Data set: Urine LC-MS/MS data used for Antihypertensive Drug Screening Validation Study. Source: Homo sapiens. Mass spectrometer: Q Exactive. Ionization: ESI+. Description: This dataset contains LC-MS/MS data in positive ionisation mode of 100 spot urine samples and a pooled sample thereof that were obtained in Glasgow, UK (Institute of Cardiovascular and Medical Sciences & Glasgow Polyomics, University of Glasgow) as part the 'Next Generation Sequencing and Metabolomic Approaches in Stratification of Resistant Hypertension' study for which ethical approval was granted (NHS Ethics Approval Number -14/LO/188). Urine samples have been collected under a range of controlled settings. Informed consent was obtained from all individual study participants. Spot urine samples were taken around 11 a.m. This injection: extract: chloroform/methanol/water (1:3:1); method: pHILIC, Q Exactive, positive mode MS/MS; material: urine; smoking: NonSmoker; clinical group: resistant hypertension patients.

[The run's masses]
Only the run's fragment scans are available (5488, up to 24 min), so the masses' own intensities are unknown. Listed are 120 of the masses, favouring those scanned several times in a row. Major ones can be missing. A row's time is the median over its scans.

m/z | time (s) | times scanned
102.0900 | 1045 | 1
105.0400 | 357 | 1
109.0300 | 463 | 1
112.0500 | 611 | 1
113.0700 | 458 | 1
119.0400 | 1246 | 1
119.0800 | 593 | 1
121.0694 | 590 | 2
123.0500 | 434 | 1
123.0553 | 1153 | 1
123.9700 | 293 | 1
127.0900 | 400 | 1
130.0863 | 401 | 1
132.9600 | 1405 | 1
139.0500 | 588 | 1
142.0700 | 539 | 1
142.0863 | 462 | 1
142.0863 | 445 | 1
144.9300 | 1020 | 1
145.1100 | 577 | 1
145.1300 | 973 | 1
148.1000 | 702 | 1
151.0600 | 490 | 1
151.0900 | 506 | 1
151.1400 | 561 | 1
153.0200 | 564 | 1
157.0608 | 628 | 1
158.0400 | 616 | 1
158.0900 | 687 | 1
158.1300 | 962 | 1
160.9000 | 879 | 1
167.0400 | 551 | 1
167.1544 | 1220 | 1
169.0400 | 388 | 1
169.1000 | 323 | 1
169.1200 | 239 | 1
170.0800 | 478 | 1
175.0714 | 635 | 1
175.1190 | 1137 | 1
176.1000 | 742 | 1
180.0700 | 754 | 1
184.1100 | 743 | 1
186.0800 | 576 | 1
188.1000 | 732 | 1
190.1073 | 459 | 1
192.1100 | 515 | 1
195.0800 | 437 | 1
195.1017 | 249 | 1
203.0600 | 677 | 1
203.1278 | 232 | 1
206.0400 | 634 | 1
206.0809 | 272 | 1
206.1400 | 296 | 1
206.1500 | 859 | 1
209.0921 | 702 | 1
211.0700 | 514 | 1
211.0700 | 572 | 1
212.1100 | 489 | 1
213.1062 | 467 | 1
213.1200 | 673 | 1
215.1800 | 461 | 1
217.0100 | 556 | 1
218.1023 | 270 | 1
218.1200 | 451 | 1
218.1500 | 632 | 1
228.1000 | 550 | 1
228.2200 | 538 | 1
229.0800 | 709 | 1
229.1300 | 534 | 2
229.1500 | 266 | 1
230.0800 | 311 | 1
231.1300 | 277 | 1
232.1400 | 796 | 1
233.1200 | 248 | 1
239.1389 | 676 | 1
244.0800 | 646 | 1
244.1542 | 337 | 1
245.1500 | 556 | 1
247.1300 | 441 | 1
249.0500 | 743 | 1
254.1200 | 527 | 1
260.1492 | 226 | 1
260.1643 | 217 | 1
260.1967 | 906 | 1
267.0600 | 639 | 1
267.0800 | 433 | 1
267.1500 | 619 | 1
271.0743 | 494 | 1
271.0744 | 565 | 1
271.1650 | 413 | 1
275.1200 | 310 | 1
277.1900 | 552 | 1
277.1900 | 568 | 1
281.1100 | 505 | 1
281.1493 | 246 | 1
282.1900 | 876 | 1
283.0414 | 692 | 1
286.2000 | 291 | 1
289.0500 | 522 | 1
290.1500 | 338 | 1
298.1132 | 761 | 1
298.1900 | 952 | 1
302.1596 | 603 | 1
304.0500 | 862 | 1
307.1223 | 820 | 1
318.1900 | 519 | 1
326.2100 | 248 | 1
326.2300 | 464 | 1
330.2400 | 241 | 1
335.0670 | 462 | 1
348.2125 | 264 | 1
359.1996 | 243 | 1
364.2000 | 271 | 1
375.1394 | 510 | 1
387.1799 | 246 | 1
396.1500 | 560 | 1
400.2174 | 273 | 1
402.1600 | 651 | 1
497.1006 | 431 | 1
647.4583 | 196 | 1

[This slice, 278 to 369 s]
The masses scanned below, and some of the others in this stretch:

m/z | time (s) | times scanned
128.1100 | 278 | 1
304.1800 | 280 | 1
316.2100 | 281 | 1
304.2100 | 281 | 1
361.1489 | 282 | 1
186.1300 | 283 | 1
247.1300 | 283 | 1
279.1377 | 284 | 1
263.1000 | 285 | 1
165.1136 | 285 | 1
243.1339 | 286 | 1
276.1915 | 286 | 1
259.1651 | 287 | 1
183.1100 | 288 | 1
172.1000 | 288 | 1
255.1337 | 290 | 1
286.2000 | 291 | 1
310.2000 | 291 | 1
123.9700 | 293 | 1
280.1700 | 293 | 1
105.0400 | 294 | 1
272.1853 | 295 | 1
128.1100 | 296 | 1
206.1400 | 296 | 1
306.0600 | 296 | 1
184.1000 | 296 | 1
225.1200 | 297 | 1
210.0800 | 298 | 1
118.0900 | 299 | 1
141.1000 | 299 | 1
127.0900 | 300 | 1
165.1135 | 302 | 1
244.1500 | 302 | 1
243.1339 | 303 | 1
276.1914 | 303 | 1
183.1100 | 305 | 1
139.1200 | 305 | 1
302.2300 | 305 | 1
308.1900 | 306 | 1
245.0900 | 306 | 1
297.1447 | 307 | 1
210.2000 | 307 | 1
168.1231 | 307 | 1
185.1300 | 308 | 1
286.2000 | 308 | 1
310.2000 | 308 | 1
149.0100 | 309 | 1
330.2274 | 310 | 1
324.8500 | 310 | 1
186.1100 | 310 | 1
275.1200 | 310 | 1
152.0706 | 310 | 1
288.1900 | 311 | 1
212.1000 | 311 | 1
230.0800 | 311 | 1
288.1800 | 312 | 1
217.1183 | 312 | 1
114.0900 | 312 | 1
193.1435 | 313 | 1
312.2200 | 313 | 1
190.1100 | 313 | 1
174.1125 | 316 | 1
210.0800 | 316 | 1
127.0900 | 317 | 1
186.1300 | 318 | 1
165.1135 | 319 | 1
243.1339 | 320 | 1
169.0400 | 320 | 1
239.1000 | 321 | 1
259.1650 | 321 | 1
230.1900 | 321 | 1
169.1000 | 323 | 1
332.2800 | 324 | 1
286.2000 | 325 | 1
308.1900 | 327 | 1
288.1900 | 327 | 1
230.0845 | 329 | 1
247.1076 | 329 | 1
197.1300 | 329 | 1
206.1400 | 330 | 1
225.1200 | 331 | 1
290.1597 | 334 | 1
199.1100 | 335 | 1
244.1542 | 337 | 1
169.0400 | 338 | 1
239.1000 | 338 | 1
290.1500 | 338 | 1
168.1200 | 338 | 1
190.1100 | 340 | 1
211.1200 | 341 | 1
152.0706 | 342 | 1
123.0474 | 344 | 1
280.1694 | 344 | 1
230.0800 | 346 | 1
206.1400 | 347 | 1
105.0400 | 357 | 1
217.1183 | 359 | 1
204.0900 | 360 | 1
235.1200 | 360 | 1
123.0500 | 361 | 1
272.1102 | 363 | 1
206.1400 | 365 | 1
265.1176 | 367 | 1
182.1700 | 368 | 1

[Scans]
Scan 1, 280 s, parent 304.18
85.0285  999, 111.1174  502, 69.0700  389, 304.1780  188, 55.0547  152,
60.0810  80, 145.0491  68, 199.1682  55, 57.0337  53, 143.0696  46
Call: Low-mass fragments fit 111.1174 C8H15+, 85.0285 C4H5O2+, 69.0700 C5H9+, 60.0810 C3H10N+, 57.0337 C3H5O+, 55.0547 C4H7+. Often a marker: 85.0285 (the acylcarnitine marker); isomers are possible. Formula: undetermined. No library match.

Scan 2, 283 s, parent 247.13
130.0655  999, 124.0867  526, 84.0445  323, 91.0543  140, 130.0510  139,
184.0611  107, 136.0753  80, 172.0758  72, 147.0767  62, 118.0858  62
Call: Low-mass fragments fit 147.0767 C5H11N2O3+, 124.0867 C6H10N3+, 118.0858 C5H12NO2+, 91.0543 C7H7+, 84.0445 C4H6NO+. Often a marker: 84.0445 (glutamate or glutamine fragment); isomers are possible. Formula: undetermined. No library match.

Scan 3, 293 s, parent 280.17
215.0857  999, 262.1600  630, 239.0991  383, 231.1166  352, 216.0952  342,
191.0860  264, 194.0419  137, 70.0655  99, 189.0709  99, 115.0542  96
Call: Low-mass fragments fit 115.0542 C9H7+, 70.0655 C4H8N+. Formula: undetermined. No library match.

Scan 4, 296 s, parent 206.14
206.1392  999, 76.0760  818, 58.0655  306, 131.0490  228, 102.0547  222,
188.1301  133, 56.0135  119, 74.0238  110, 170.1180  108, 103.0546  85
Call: Low-mass fragments fit 102.0547 C4H8NO2+, 76.0760 C3H10NO+, 74.0238 C2H4NO2+, 58.0655 C3H8N+. Formula: undetermined. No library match.

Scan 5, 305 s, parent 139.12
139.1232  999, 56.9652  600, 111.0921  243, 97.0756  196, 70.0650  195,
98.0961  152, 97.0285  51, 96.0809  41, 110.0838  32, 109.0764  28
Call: Formula: undetermined. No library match.

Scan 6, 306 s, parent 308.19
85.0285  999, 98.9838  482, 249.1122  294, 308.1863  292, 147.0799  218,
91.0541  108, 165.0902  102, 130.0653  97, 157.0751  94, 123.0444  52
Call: Low-mass fragments fit 130.0653 C9H8N+, 91.0541 C7H7+, 85.0285 C4H5O2+. Formula: undetermined. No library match.

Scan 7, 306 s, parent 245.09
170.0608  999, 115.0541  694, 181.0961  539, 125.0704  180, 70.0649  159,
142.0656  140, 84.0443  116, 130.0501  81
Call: Low-mass fragments fit 130.0501 C5H8NO3+, 115.0541 C9H7+, 84.0443 C4H6NO+, 70.0649 C4H8N+. Often a marker: 70.0649 (proline immonium); isomers are possible. Formula: undetermined. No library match.

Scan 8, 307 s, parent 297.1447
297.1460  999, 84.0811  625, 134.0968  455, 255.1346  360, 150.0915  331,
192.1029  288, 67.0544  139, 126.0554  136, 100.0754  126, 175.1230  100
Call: Low-mass fragments fit 150.0915 C9H12NO+, 134.0968 C9H12N+, 126.0554 C6H8NO2+, 84.0811 C5H10N+, 67.0544 C5H7+. Often a marker: 84.0811 (lysine or pipecolate immonium); isomers are possible. Formula: undetermined. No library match.

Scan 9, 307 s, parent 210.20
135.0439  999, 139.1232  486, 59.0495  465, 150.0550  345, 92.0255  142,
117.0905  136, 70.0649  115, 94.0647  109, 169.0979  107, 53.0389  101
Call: Formula: undetermined. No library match.

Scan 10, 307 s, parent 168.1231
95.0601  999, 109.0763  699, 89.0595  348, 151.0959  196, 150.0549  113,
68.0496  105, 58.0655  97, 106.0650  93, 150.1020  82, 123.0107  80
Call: Low-mass fragments fit 109.0763 C6H9N2+, 95.0601 C5H7N2+. Formula: undetermined. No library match.

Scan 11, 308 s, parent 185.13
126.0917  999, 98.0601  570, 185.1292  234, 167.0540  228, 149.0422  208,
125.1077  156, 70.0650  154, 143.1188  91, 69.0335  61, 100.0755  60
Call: Low-mass fragments fit 126.0917 C7H12NO+, 125.1077 C7H13N2+, 100.0755 C5H10NO+, 98.0601 C5H8NO+, 70.0650 C4H8N+, 69.0335 C4H5O+. Often a marker: 70.0650 (proline immonium); isomers are possible. Formula: undetermined. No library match.

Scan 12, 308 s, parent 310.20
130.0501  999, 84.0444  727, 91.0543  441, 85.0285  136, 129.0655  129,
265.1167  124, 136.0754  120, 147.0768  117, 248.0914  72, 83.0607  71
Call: Low-mass fragments fit 130.0501 C5H8NO3+, 91.0543 C7H7+, 85.0285 C4H5O2+, 84.0444 C4H6NO+, 83.0607 C4H7N2+. Often a marker: 91.0543 (benzyl or tropylium), 84.0444 (glutamate or glutamine fragment); isomers are possible. Formula: undetermined. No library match.

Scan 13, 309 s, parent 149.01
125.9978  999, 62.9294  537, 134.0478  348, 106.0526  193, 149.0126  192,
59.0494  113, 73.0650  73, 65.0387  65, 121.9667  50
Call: Formula: undetermined. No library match.

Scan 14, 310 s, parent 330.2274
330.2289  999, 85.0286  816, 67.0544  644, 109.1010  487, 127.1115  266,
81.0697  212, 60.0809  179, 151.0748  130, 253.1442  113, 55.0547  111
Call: CAR 10:1;O, C17H31NO5, [M+H]+; acylcarnitine by its class-specific fragments.
Fragment ions:
  330.2289 C17H32NO5+ (precursor)
  253.1442 C14H21O4+
  151.0748 C9H11O2+
  127.1115 C8H15O+
  109.1010 C8H13+
  85.0286 C4H5O2+
  81.0697 C6H9+
  67.0544 C5H7+
  60.0809 C3H10N+
  55.0547 C4H7+

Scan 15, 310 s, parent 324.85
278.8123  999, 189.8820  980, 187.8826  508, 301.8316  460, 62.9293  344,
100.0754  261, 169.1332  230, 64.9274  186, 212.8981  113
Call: Likely inorganic or metal-containing ion. Confidence 0.80.

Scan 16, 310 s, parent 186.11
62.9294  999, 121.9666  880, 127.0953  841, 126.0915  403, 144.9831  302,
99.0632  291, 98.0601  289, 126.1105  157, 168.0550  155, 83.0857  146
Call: Formula: undetermined. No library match.

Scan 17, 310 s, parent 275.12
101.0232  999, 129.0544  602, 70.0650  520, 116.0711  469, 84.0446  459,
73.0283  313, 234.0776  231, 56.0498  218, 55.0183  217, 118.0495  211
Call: Low-mass fragments fit 118.0495 C4H8NO3+, 116.0711 C5H10NO2+, 84.0446 C4H6NO+, 73.0283 C3H5O2+, 70.0650 C4H8N+, 56.0498 C3H6N+, 55.0183 C3H3O+. Often a marker: 84.0446 (glutamate or glutamine fragment), 70.0650 (proline immonium); isomers are possible. Formula: undetermined. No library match.

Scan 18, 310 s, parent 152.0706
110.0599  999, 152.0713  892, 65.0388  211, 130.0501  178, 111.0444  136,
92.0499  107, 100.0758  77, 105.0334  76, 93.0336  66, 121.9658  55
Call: Tentative: Acetaminophen (C8H9NO2, [M+H]+), CC(=O)Nc1ccc(O)cc1, or a close isomer. Alternative with the same formula: 2-Acetamidophenol (CC(=O)Nc1ccccc1O). Belongs to Benzenoids / Phenols.
Fragment ions:
  152.0713 C8H10NO2+ (precursor)
  111.0444 C6H7O2+ (loss of C2H3N)
  110.0599 C6H8NO+ (loss of C2H2O)
  93.0336 C6H5O+ (loss of C2H5NO)
  92.0499 C6H6N+ (loss of C2H4O2)
  65.0388 C5H5+ (loss of C3H5NO2)

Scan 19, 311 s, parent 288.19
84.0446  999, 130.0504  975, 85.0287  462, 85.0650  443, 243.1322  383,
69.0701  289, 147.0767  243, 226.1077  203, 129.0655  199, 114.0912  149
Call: Low-mass fragments fit 129.0655 C5H9N2O2+, 114.0912 C6H12NO+, 85.0650 C5H9O+, 85.0287 C4H5O2+, 84.0446 C4H6NO+, 69.0701 C5H9+. Often a marker: 84.0446 (glutamate or glutamine fragment); isomers are possible. Formula: undetermined. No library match.

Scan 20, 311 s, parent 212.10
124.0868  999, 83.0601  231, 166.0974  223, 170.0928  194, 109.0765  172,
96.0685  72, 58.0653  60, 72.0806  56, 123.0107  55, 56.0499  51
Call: Low-mass fragments fit 170.0928 C7H12N3O2+, 83.0601 C4H7N2+, 72.0806 C4H10N+, 58.0653 C3H8N+, 56.0499 C3H6N+. Formula: undetermined. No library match.

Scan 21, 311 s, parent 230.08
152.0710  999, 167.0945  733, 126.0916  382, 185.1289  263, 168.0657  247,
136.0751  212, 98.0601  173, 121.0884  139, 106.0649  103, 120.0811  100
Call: Low-mass fragments fit 168.0657 C8H10NO3+, 152.0710 C8H10NO2+, 126.0916 C7H12NO+, 120.0811 C8H10N+, 106.0649 C7H8N+, 98.0601 C5H8NO+. Formula: undetermined. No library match.

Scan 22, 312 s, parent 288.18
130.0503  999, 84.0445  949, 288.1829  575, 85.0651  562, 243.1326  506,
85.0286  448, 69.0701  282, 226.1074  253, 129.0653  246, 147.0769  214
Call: [M+H]+ of CAR 7:1;O, C14H25NO5 (rule-based lipid annotation).
Fragment ions:
  288.1829 C14H26NO5+ (precursor)
  226.1074 C11H16NO4+
  130.0503 C5H8NO3+
  85.0651 C5H9O+
  85.0286 C4H5O2+
  84.0445 C4H6NO+
  69.0701 C5H9+

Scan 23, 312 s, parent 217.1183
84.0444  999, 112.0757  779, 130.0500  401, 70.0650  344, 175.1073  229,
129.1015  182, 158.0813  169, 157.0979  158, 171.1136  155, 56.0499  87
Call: Low-mass fragments fit 158.0813 C7H12NO3+, 130.0500 C5H8NO3+, 112.0757 C6H10NO+, 84.0444 C4H6NO+, 70.0650 C4H8N+, 56.0499 C3H6N+. Often a marker: 84.0444 (glutamate or glutamine fragment), 70.0650 (proline immonium); isomers are possible. Formula: undetermined. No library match.

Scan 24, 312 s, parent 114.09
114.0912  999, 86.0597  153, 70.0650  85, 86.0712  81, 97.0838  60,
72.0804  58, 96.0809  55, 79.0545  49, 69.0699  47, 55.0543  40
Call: Low-mass fragments fit 96.0809 C6H10N+, 86.0712 C3H8N3+, 86.0597 C4H8NO+, 72.0804 C4H10N+, 70.0650 C4H8N+, 69.0699 C5H9+, 55.0543 C4H7+. Often a marker: 70.0650 (proline immonium); isomers are possible. Formula: undetermined. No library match.

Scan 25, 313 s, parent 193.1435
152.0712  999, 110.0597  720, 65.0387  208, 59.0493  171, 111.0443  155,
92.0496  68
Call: Low-mass fragments fit 92.0496 C6H6N+, 59.0493 C3H7O+. Formula: undetermined. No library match.

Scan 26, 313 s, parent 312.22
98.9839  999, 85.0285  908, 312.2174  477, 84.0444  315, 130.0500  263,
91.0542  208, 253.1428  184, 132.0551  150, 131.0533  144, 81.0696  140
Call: Low-mass fragments fit 91.0542 C7H7+, 85.0285 C4H5O2+, 84.0444 C4H6NO+, 81.0696 C6H9+. Often a marker: 91.0542 (benzyl or tropylium), 84.0444 (glutamate or glutamine fragment); isomers are possible. Formula: undetermined. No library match.

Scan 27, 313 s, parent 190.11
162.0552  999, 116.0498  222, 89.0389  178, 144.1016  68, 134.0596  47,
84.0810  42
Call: Low-mass fragments fit 116.0498 C8H6N+. Formula: undetermined. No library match.

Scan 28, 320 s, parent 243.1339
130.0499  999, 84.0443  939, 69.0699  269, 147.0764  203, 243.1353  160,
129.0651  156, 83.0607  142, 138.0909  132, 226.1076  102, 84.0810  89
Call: C11H18N2O4, [M+H]+, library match (level 2). SMILES CCCC=CC(=O)NC(CCC(N)=O)C(=O)O.
Fragment ions:
  243.1353 C11H19N2O4+ (precursor)
  226.1076 C11H16NO4+ (loss of NH3)
  147.0764 C5H11N2O3+ (*NC(CCC(N)=O)C(=O)O)
  130.0499 C5H8NO3+ (*C(CCC(N)=O)C(=O)O)
  129.0651 C5H9N2O2+
  84.0443 C4H6NO+
  83.0607 C4H7N2+
  69.0699 C5H9+ (*C=CCCC)

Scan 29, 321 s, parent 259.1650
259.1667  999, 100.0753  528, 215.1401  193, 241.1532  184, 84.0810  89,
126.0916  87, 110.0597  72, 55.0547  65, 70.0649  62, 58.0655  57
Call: Low-mass fragments fit 126.0916 C7H12NO+, 84.0810 C5H10N+, 70.0649 C4H8N+, 58.0655 C3H8N+, 55.0547 C4H7+. Often a marker: 84.0810 (lysine or pipecolate immonium); isomers are possible. Formula: undetermined. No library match.

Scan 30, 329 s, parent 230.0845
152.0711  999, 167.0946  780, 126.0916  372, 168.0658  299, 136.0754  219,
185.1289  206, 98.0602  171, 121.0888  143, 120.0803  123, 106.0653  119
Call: Low-mass fragments fit 168.0658 C8H10NO3+, 152.0711 C8H10NO2+, 126.0916 C7H12NO+, 120.0803 C8H10N+, 106.0653 C7H8N+, 98.0602 C5H8NO+. Formula: undetermined. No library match.

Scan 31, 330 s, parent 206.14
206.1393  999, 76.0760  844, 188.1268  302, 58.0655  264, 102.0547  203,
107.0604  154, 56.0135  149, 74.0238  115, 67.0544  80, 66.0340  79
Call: Low-mass fragments fit 107.0604 C6H7N2+, 102.0547 C4H8NO2+, 76.0760 C3H10NO+, 74.0238 C2H4NO2+, 58.0655 C3H8N+. Formula: undetermined. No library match.

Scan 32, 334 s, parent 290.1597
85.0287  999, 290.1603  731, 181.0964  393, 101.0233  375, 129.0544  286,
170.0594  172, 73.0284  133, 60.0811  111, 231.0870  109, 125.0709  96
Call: Lipid: CAR 6:1;O2 (C13H23NO6, [M+H]+). The places of the oxygens and of any double bond are not determined.
Fragment ions:
  290.1603 C13H24NO6+ (precursor)
  231.0870 C10H15O6+ (loss of C3H9N)
  129.0544 C6H9O3+
  101.0233 C4H5O3+
  85.0287 C4H5O2+
  73.0284 C3H5O2+
  60.0811 C3H10N+

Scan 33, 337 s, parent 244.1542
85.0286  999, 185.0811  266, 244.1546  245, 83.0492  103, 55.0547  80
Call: [M]+ of CAR 5:1, C12H22NO4; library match, given at the level the spectrum supports.
Fragment ions:
  244.1546 C12H22NO4+ (precursor)
  185.0811 C9H13O4+ (loss of C3H9N)
  85.0286 C4H5O2+
  83.0492 C5H7O+
  55.0547 C4H7+

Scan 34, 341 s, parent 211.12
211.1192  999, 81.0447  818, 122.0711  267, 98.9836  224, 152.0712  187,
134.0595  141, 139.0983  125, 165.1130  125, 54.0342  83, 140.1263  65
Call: Low-mass fragments fit 152.0712 C8H10NO2+, 122.0711 C6H8N3+, 81.0447 C4H5N2+, 54.0342 C3H4N+. Formula: undetermined. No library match.

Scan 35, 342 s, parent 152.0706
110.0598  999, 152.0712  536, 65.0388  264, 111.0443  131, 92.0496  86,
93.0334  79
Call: [M+H]+, C8H9NO2, CC(=O)Nc1ccccc1O, 2-Acetamidophenol [level 2] The isomer Acetaminophen (CC(=O)Nc1ccc(O)cc1) fits about as well. (Benzene and substituted derivatives).
Fragment ions:
  152.0712 C8H10NO2+ (precursor)
  111.0443 C6H7O2+ (loss of C2H3N)
  110.0598 C6H8NO+ (loss of C2H2O)
  93.0334 C6H5O+ (loss of C2H5NO)
  92.0496 C6H6N+ (loss of C2H4O2)
  65.0388 C5H5+ (loss of C3H5NO2)

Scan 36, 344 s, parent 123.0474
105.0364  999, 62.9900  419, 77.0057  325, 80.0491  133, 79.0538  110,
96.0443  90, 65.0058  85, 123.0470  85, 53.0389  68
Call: Formula: undetermined. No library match.

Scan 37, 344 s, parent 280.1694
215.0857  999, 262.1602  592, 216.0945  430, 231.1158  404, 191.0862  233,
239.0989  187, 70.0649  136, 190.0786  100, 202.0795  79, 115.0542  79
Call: Low-mass fragments fit 115.0542 C9H7+, 70.0649 C4H8N+. Formula: undetermined. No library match.

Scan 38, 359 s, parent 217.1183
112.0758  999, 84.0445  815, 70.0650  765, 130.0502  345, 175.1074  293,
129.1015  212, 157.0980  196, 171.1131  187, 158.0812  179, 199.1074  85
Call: Formula C9H16N2O4, ion [M+H]+. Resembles 2,5-Bis(acetylamino)pentanoic acid (CC(=O)NC(CCCNC(C)=O)C(=O)O) but not peak for peak; possibly an isomer.
Fragment ions:
  199.1074 C9H15N2O3+ (loss of H2O)
  175.1074 C7H15N2O3+ (loss of C2H2O)
  171.1131 C8H15N2O2+ (loss of CH2O2)
  158.0812 C7H12NO3+ (loss of C2H5NO)
  157.0980 C7H13N2O2+ (loss of C2H4O2)
  130.0502 C5H8NO3+ (loss of C4H9NO)
  129.1015 C6H13N2O+ (loss of C3H4O3)
  112.0758 C6H10NO+
  70.0650 C4H8N+

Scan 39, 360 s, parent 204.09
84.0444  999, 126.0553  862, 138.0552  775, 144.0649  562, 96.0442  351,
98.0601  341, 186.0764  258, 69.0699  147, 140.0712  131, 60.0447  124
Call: Low-mass fragments fit 138.0552 C7H8NO2+, 98.0601 C5H8NO+, 96.0442 C5H6NO+, 84.0444 C4H6NO+, 69.0699 C5H9+, 60.0447 C2H6NO+. Often a marker: 84.0444 (glutamate or glutamine fragment); isomers are possible. Formula: undetermined. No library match.

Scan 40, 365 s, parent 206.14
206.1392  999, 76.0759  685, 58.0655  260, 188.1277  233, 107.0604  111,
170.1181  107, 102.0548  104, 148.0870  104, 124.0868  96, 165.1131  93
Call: Low-mass fragments fit 148.0870 C8H10N3+, 124.0868 C6H10N3+, 107.0604 C6H7N2+, 102.0548 C4H8NO2+, 76.0759 C3H10NO+, 58.0655 C3H8N+. Formula: undetermined. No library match.

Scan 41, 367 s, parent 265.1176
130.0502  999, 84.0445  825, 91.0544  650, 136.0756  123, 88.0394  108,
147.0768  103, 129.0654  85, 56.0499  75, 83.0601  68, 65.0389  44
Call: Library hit: Phenylacetylglutamine; C13H16N2O4; [M+H]+; NC(=O)CCC(NC(=O)Cc1ccccc1)C(=O)O.
Fragment ions:
  147.0768 C5H11N2O3+ (*NC(CCC(N)=O)C(=O)O)
  136.0756 C8H10NO+ (*NC(=O)Cc1ccccc1)
  130.0502 C5H8NO3+ (*C(CCC(N)=O)C(=O)O)
  129.0654 C5H9N2O2+
  91.0544 C7H7+ benzyl/tropylium
  84.0445 C4H6NO+
  83.0601 C4H7N2+
  65.0389 C5H5+
  56.0499 C3H6N+

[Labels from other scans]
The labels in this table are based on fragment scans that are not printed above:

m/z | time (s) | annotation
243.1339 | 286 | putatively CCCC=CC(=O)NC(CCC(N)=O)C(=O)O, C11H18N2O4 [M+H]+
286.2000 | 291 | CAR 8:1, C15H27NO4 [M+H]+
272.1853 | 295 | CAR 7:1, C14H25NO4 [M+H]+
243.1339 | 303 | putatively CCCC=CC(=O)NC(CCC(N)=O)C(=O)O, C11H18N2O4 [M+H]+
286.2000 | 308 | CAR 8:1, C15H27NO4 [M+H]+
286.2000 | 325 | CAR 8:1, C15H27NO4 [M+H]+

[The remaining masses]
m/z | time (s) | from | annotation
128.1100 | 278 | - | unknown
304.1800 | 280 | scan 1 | unknown
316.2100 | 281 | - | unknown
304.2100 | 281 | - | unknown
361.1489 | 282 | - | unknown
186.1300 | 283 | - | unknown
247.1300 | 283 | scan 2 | unknown
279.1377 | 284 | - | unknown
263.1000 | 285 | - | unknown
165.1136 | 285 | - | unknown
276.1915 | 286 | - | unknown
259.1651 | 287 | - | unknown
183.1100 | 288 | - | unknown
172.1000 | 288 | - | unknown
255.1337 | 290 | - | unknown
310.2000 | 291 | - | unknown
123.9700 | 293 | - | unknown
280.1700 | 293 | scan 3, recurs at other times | unknown (perhaps background, or a peak's tail)
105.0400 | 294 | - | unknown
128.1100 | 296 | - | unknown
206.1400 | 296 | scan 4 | unknown
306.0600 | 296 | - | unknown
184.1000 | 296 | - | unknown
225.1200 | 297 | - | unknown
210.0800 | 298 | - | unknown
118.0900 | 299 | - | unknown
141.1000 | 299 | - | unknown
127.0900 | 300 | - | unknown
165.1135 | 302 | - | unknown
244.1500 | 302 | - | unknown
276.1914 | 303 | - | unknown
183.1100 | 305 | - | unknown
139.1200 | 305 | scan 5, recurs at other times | unknown (perhaps background, or a peak's tail)
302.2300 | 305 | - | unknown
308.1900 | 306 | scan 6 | unknown
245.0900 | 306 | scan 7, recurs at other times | unknown (perhaps background, or a peak's tail)
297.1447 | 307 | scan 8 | unknown
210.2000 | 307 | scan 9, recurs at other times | unknown (perhaps background, or a peak's tail)
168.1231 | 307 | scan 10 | unknown
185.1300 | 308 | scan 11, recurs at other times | unknown (perhaps background, or a peak's tail)
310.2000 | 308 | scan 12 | unknown
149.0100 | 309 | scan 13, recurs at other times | unknown (perhaps background, or a peak's tail)
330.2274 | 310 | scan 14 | CAR 10:1;O, C17H31NO5 [M+H]+
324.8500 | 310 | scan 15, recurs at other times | probably an inorganic or metal-containing ion (perhaps background, or a peak's tail)
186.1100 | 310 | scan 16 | unknown
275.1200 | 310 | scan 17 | unknown
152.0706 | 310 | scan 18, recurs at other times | tentatively Acetaminophen or an isomer, C8H9NO2 [M+H]+ (perhaps background, or a peak's tail)
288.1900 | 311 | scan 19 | unknown
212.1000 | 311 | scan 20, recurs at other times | unknown (perhaps background, or a peak's tail)
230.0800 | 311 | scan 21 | unknown
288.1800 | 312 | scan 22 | CAR 7:1;O, C14H25NO5 [M+H]+
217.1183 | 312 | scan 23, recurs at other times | unknown (perhaps background, or a peak's tail)
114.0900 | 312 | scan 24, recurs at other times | unknown (perhaps background, or a peak's tail)
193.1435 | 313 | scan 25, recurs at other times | unknown (perhaps background, or a peak's tail)
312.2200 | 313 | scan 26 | unknown
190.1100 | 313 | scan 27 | unknown
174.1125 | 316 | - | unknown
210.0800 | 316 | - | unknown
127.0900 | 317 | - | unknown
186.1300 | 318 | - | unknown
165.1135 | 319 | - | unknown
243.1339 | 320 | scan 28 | putatively CCCC=CC(=O)NC(CCC(N)=O)C(=O)O, C11H18N2O4 [M+H]+
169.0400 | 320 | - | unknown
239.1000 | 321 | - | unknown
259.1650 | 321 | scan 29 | unknown
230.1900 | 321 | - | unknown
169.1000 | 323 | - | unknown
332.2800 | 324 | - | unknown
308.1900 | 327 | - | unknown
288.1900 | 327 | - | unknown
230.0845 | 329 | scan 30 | unknown
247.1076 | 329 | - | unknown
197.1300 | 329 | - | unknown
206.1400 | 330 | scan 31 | unknown
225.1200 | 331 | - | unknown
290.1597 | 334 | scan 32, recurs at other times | CAR 6:1;O2, C13H23NO6 [M+H]+ (perhaps background, or a peak's tail)
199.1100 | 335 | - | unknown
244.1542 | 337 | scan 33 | putatively CAR 5:1, C12H22NO4 [M]+
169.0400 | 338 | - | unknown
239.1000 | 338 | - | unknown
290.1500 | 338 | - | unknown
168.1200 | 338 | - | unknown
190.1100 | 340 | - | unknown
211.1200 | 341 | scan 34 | unknown
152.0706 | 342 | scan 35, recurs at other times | putatively 2-Acetamidophenol or an isomer, C8H9NO2 [M+H]+ (perhaps background, or a peak's tail)
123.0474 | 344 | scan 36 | unknown
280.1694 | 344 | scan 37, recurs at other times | unknown (perhaps background, or a peak's tail)
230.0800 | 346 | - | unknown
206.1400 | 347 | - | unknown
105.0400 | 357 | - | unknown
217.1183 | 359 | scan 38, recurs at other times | tentatively 2,5-Bis(acetylamino)pentanoic acid or an isomer, C9H16N2O4 [M+H]+ (perhaps background, or a peak's tail)
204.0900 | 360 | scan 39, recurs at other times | unknown (perhaps background, or a peak's tail)
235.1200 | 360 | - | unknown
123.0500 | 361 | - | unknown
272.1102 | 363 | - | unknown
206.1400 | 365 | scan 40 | unknown
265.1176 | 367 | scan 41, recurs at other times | putatively Phenylacetylglutamine, C13H16N2O4 [M+H]+ (perhaps background, or a peak's tail)
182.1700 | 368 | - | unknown